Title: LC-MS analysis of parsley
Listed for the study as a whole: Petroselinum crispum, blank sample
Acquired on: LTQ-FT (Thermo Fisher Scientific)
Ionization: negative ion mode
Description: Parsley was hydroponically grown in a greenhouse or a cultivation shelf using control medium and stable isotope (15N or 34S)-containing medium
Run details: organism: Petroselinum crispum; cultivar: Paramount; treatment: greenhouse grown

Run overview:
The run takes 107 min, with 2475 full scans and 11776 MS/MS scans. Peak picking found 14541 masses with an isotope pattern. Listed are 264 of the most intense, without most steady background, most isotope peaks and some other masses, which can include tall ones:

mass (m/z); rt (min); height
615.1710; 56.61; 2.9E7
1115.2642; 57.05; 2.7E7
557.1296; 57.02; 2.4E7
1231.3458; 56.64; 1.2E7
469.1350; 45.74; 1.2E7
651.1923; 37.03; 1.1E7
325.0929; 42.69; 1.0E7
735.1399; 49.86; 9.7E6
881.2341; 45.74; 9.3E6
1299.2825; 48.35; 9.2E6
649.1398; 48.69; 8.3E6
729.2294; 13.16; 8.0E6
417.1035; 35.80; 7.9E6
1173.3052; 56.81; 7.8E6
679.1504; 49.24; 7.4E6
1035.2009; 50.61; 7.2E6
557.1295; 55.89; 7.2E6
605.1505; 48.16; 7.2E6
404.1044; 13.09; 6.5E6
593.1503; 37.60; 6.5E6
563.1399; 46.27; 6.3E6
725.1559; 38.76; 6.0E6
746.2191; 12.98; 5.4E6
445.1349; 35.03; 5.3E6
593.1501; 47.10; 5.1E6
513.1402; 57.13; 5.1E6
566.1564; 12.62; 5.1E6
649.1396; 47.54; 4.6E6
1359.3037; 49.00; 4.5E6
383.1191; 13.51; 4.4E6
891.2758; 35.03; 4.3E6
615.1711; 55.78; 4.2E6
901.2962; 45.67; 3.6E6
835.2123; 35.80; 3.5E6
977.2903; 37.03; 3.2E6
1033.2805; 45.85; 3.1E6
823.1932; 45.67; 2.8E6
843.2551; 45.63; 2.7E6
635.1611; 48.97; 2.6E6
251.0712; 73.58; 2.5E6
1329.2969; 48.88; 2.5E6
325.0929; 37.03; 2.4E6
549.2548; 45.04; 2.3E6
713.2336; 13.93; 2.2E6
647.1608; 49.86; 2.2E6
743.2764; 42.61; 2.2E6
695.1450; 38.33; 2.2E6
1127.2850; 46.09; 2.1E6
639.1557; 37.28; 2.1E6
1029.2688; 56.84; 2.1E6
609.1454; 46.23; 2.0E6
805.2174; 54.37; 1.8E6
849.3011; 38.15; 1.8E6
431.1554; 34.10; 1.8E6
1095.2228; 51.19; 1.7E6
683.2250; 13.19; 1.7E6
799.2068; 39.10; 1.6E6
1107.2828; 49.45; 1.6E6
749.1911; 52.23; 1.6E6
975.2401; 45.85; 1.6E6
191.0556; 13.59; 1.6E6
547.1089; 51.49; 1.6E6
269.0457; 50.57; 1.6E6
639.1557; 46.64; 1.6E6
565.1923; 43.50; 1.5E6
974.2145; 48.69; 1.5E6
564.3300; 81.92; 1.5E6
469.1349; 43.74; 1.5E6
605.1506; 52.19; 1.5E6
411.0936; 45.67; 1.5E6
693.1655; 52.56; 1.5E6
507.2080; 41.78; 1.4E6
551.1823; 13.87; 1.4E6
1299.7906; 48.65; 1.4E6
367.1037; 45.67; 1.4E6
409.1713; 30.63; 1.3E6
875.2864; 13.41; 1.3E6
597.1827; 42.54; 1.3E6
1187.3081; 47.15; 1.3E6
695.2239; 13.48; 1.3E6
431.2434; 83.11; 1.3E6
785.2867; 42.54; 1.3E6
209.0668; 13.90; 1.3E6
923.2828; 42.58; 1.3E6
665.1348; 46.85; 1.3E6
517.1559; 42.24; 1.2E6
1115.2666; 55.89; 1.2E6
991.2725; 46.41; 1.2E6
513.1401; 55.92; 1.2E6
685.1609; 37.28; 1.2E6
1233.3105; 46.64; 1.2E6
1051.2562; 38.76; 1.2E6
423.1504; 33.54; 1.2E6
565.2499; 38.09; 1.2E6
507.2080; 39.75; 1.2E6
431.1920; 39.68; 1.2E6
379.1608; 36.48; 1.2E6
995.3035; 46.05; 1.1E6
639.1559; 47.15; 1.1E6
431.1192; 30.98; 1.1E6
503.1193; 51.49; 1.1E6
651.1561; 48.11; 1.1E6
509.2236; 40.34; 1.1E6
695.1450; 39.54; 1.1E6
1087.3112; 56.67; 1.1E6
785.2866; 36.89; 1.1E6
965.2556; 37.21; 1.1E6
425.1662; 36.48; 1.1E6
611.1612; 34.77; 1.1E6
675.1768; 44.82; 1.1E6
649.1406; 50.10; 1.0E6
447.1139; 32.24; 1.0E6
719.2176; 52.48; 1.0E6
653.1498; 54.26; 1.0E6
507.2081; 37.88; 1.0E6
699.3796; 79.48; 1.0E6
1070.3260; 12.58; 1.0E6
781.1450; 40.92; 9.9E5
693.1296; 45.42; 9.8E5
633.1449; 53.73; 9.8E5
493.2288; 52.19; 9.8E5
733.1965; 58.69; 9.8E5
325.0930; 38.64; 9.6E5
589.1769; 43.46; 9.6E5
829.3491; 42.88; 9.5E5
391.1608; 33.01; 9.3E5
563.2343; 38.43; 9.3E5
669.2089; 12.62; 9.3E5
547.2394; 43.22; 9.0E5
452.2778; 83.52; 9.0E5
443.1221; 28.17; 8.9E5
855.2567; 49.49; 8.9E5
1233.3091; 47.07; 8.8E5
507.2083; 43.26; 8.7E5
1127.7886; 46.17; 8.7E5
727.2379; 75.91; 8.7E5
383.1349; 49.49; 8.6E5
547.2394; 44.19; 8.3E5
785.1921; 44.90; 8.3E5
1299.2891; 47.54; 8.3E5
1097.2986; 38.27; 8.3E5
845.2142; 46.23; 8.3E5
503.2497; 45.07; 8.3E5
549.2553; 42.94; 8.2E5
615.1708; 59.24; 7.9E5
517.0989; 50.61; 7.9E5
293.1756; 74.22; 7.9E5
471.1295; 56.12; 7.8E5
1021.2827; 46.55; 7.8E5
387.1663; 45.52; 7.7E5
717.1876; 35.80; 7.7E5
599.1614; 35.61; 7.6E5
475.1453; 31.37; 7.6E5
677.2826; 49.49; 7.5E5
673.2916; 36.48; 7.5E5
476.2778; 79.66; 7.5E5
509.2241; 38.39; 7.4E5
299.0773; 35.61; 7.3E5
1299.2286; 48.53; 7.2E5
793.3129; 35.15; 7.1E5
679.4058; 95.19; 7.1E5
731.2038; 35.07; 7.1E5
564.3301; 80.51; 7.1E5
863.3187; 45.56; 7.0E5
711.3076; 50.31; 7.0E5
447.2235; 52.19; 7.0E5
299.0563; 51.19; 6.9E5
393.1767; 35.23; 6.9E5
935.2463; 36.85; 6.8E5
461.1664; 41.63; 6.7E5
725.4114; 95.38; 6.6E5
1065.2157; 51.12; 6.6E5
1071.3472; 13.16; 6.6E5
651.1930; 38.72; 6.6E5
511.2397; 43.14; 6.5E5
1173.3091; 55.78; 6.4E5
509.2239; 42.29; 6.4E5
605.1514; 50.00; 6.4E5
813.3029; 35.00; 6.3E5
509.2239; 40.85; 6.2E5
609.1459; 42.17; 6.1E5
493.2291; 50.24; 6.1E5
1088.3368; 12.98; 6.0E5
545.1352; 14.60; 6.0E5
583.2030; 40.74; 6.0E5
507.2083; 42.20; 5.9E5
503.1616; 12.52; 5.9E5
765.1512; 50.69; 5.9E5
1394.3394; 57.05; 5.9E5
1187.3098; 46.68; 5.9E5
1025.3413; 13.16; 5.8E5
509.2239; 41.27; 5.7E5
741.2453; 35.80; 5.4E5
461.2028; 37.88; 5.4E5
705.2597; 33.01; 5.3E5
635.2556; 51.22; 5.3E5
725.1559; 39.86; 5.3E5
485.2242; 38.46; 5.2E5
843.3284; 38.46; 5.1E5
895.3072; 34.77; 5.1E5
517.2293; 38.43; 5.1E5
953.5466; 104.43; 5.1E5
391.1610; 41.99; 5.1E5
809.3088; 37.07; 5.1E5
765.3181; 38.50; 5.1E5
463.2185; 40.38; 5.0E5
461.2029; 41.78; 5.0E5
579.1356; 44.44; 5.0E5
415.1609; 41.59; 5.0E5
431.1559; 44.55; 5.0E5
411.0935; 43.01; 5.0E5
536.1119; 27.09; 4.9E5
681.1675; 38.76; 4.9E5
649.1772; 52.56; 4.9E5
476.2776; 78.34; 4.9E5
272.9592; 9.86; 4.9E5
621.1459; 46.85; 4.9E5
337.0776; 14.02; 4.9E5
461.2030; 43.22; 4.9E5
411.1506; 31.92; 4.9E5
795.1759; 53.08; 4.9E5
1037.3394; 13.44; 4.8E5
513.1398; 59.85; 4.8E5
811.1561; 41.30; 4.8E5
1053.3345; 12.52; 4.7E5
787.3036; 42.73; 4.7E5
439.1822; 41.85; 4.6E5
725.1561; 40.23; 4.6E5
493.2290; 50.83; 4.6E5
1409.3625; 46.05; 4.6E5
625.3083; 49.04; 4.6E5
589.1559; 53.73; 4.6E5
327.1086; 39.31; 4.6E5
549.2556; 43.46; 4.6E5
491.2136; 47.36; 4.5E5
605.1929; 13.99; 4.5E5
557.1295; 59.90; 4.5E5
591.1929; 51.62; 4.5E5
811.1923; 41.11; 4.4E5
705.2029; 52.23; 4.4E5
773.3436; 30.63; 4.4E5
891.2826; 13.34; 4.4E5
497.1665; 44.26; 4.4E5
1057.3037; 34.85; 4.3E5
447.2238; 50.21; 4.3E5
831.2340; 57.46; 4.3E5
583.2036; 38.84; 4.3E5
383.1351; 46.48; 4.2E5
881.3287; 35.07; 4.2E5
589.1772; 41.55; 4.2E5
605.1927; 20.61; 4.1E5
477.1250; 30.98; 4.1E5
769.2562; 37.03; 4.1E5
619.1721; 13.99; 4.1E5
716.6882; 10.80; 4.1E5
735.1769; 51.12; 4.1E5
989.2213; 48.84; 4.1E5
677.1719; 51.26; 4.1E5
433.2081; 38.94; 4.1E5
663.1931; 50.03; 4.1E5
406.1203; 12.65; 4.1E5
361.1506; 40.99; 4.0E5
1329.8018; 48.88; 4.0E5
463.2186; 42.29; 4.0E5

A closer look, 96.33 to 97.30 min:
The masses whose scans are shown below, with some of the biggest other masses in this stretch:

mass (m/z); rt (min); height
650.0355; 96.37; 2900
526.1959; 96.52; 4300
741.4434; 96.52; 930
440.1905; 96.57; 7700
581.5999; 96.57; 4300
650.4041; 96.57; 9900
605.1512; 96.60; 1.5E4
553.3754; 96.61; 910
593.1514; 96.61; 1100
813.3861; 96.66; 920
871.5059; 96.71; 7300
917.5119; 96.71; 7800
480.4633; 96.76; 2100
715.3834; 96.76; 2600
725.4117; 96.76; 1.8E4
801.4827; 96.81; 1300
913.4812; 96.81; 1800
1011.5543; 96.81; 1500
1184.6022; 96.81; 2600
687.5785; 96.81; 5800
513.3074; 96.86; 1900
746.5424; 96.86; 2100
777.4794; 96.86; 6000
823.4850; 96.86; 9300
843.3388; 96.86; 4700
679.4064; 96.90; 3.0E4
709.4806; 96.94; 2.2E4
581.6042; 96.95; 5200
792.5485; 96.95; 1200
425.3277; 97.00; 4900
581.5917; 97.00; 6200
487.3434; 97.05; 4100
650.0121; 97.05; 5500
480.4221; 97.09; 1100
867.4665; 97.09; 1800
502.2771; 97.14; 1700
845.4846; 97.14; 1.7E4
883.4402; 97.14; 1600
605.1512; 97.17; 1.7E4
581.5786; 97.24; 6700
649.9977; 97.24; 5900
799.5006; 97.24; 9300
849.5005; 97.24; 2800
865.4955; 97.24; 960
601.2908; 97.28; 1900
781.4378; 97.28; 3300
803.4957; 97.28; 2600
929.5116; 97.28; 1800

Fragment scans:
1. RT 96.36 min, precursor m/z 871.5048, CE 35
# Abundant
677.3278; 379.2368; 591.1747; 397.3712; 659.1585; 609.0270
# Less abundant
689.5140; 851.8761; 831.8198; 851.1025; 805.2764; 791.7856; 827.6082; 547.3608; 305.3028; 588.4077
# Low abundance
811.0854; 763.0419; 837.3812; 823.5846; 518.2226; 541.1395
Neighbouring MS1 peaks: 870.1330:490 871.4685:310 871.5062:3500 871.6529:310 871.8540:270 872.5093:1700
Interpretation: Best ion formula, uncertain: C45H75O16-. This ion alone may not settle the call. Much of the strong signal is not assigned to this ion.

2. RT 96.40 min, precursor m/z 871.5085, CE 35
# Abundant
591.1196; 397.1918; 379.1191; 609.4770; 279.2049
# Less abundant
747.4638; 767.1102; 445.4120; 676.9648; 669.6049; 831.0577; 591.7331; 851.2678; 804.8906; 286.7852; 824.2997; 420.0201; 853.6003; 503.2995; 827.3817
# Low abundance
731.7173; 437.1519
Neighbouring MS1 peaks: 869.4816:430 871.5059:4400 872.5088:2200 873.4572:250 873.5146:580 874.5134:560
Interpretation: Best ion formula, uncertain: C45H75O16-. A better scan would help confirm this. Much of the strong signal is not assigned to this ion.

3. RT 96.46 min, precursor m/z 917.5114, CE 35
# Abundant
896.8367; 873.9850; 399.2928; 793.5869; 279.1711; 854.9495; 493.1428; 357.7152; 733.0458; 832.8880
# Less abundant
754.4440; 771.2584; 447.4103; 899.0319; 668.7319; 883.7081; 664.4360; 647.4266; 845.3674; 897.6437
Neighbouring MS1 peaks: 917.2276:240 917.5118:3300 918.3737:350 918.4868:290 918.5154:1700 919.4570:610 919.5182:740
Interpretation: Best ion formula, uncertain: C46H77O18-. A better scan would help confirm this. Much of the strong signal is not assigned to this ion.

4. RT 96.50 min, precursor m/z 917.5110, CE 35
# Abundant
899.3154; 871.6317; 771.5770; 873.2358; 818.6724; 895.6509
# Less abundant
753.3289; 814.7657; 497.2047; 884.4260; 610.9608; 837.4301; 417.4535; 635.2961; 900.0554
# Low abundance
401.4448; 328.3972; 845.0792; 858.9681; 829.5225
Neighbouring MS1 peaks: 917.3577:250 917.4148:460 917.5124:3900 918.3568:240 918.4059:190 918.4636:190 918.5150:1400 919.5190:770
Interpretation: Best ion formula, uncertain: C46H77O18-. Much of the strong signal is not assigned to this ion.

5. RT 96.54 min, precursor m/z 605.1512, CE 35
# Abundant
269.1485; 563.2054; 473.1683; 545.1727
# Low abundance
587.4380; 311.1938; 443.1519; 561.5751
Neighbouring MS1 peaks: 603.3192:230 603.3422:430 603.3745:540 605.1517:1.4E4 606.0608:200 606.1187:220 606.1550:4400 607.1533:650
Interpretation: Best ion formula, uncertain: C28H29O15-. A better scan would help confirm this. Much of the strong signal is not assigned to this ion.

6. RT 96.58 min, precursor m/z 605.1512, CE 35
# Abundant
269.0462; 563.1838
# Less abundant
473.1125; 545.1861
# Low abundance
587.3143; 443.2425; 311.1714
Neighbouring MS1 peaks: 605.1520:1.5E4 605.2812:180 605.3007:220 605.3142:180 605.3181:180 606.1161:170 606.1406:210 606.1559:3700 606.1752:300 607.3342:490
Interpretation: Best ion formula, uncertain: C28H29O15-.

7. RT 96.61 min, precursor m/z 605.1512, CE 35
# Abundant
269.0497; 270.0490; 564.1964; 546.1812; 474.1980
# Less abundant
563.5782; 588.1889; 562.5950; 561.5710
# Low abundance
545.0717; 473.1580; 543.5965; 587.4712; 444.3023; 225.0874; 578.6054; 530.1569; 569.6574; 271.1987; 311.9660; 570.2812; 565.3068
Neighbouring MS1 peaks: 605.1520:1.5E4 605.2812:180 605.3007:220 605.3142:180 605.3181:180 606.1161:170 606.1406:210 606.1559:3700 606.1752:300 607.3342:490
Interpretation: Best ion formula, uncertain: C28H29O15-. Much of the strong signal is not assigned to this ion.

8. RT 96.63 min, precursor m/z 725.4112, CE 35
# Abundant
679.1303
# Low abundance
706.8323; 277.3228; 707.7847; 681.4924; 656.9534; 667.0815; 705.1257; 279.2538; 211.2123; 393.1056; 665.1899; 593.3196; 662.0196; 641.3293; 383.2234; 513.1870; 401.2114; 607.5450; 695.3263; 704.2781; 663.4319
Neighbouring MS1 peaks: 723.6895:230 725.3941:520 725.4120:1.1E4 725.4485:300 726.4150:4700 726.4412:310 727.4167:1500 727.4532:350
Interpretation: Best ion formula, uncertain: C38H61O13-. Much of the strong signal is not assigned to this ion.

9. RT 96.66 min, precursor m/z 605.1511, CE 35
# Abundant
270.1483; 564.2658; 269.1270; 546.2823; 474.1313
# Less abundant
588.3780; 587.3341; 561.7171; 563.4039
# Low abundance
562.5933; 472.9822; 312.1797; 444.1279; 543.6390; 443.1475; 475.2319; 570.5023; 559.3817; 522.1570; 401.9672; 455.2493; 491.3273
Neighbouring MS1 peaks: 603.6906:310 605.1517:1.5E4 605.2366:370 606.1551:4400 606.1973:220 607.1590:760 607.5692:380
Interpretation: Best ion formula, uncertain: C28H29O15-. A better scan would help confirm this. Much of the strong signal is not assigned to this ion.

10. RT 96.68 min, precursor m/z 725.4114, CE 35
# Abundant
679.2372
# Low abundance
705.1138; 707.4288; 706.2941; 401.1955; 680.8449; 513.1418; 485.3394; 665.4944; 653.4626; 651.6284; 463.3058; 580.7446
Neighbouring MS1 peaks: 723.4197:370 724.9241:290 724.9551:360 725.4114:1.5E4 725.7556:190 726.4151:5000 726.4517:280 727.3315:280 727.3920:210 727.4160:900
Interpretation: Best ion formula, uncertain: C38H61O13-. Much of the strong signal is not assigned to this ion.

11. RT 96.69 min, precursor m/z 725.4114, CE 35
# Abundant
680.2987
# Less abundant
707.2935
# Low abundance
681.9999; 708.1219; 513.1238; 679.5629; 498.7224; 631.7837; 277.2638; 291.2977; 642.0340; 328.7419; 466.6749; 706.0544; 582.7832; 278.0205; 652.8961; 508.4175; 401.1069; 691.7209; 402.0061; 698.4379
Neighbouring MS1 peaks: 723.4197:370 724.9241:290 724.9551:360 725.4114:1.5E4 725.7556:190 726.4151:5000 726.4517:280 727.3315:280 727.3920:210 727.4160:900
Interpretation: Best ion formula, uncertain: C38H61O13-. Much of the strong signal is not assigned to this ion.

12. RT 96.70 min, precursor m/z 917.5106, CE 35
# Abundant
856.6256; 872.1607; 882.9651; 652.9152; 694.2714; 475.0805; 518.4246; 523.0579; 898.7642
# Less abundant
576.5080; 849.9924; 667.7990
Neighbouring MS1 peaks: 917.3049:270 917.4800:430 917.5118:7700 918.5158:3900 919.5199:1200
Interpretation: Best ion formula, uncertain: C46H77O18-. A better scan would help confirm this. Much of the strong signal is not assigned to this ion.

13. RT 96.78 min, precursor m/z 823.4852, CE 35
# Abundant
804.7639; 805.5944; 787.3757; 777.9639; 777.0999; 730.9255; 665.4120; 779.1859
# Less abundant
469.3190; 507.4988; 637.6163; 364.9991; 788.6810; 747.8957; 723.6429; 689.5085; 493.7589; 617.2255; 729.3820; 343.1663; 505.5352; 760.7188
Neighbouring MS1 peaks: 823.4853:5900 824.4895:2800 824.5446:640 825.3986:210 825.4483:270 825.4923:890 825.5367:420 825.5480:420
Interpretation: Best ion formula, uncertain: C44H71O14-. Much of the strong signal is not assigned to this ion.

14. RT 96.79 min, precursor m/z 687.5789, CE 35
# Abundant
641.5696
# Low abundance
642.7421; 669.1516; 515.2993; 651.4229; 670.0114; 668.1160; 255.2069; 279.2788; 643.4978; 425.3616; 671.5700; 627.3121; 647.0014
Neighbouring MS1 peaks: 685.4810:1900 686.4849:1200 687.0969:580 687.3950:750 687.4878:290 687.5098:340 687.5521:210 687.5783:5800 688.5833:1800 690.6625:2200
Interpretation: Best ion formula, uncertain: C40H79O8-.

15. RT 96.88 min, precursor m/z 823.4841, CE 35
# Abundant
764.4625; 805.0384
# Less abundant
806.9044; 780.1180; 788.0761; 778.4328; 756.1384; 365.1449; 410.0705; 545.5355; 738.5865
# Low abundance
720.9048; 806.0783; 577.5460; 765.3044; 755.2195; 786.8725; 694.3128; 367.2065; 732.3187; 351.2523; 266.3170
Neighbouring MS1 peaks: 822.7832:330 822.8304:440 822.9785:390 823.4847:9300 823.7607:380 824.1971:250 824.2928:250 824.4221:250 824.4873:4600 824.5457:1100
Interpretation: Best ion formula, uncertain: C44H71O14-. Much of the strong signal is not assigned to this ion.

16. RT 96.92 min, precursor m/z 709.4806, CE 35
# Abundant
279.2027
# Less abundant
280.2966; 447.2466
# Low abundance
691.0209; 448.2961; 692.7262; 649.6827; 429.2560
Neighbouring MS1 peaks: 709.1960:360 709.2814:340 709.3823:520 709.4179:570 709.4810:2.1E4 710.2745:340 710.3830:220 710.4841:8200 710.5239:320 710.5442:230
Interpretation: Best ion formula, uncertain: C40H70O8P-. A better scan would help confirm this. Much of the strong signal is not assigned to this ion.

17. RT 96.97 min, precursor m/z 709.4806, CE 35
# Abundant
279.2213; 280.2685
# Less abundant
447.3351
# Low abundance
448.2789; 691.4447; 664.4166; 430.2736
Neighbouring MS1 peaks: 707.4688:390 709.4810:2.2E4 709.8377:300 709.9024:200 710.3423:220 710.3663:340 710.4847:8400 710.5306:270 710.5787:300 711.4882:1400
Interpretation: Best ion formula, uncertain: C40H70O8P-. A better scan would help confirm this. Much of the strong signal is not assigned to this ion.

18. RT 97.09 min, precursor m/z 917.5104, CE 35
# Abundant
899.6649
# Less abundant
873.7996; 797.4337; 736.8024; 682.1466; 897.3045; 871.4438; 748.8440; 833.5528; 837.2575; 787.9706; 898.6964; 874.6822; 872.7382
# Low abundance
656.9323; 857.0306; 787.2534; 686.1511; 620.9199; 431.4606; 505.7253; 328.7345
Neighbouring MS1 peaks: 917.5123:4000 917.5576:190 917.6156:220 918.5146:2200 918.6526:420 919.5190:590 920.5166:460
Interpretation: Best ion formula, uncertain: C46H77O18-. Much of the strong signal is not assigned to this ion.

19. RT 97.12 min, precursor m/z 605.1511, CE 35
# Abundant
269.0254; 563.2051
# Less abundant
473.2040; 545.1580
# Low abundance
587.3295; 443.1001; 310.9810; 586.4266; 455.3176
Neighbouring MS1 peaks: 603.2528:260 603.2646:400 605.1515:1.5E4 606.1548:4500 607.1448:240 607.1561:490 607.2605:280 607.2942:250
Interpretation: Best ion formula, uncertain: C28H29O15-. Much of the strong signal is not assigned to this ion.

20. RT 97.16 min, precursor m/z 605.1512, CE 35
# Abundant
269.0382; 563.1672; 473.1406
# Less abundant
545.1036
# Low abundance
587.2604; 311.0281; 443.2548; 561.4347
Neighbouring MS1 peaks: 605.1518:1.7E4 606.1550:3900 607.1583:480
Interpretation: Best ion formula, uncertain: C28H29O15-. A better scan would help confirm this.

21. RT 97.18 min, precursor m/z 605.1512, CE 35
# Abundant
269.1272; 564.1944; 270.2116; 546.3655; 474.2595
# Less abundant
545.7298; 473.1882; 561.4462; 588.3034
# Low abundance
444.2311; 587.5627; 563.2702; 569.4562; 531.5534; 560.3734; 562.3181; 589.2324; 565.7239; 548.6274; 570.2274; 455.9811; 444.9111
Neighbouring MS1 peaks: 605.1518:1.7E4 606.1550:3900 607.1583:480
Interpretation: Best ion formula, uncertain: C28H29O15-. A better scan would help confirm this. Much of the strong signal is not assigned to this ion.

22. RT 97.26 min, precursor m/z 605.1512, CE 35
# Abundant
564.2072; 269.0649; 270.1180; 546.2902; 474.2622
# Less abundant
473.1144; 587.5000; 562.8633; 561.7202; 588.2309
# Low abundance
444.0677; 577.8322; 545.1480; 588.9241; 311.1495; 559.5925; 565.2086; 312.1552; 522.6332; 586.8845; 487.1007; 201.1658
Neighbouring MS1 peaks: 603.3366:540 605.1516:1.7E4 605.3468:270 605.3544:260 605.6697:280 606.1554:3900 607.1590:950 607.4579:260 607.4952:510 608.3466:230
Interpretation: Best ion formula, uncertain: C28H29O15-. A better scan would help confirm this. Much of the strong signal is not assigned to this ion.

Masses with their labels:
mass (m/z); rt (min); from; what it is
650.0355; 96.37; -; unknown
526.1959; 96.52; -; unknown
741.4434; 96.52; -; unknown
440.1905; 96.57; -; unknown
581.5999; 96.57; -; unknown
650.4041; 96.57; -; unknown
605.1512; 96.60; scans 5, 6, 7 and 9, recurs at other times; tentatively C28H29O15- (the spectrum may be mixed) (perhaps background, or a peak's tail)
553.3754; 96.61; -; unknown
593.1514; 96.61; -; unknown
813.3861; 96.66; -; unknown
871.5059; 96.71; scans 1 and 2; tentatively C45H75O16- (the spectrum may be mixed)
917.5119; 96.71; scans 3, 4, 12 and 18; tentatively C46H77O18- (the spectrum may be mixed)
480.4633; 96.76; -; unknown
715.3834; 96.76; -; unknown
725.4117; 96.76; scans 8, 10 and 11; tentatively C38H61O13- (the spectrum may be mixed)
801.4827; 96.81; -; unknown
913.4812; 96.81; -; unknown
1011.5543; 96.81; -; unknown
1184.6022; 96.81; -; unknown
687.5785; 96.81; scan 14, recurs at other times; tentatively C40H79O8- (perhaps background, or a peak's tail)
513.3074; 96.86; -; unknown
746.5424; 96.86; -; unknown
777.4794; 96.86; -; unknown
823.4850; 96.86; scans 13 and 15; tentatively C44H71O14- (the spectrum may be mixed)
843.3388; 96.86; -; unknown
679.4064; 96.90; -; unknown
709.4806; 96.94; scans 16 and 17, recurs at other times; tentatively C40H70O8P- (the spectrum may be mixed) (perhaps background, or a peak's tail)
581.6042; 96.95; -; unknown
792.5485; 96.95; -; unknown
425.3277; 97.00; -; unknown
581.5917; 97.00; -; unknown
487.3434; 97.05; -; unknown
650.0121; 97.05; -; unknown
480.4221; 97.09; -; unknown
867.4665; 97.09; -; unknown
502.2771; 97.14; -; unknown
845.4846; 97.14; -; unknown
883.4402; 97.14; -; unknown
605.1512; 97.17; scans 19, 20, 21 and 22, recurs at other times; tentatively C28H29O15- (the spectrum may be mixed) (perhaps background, or a peak's tail)
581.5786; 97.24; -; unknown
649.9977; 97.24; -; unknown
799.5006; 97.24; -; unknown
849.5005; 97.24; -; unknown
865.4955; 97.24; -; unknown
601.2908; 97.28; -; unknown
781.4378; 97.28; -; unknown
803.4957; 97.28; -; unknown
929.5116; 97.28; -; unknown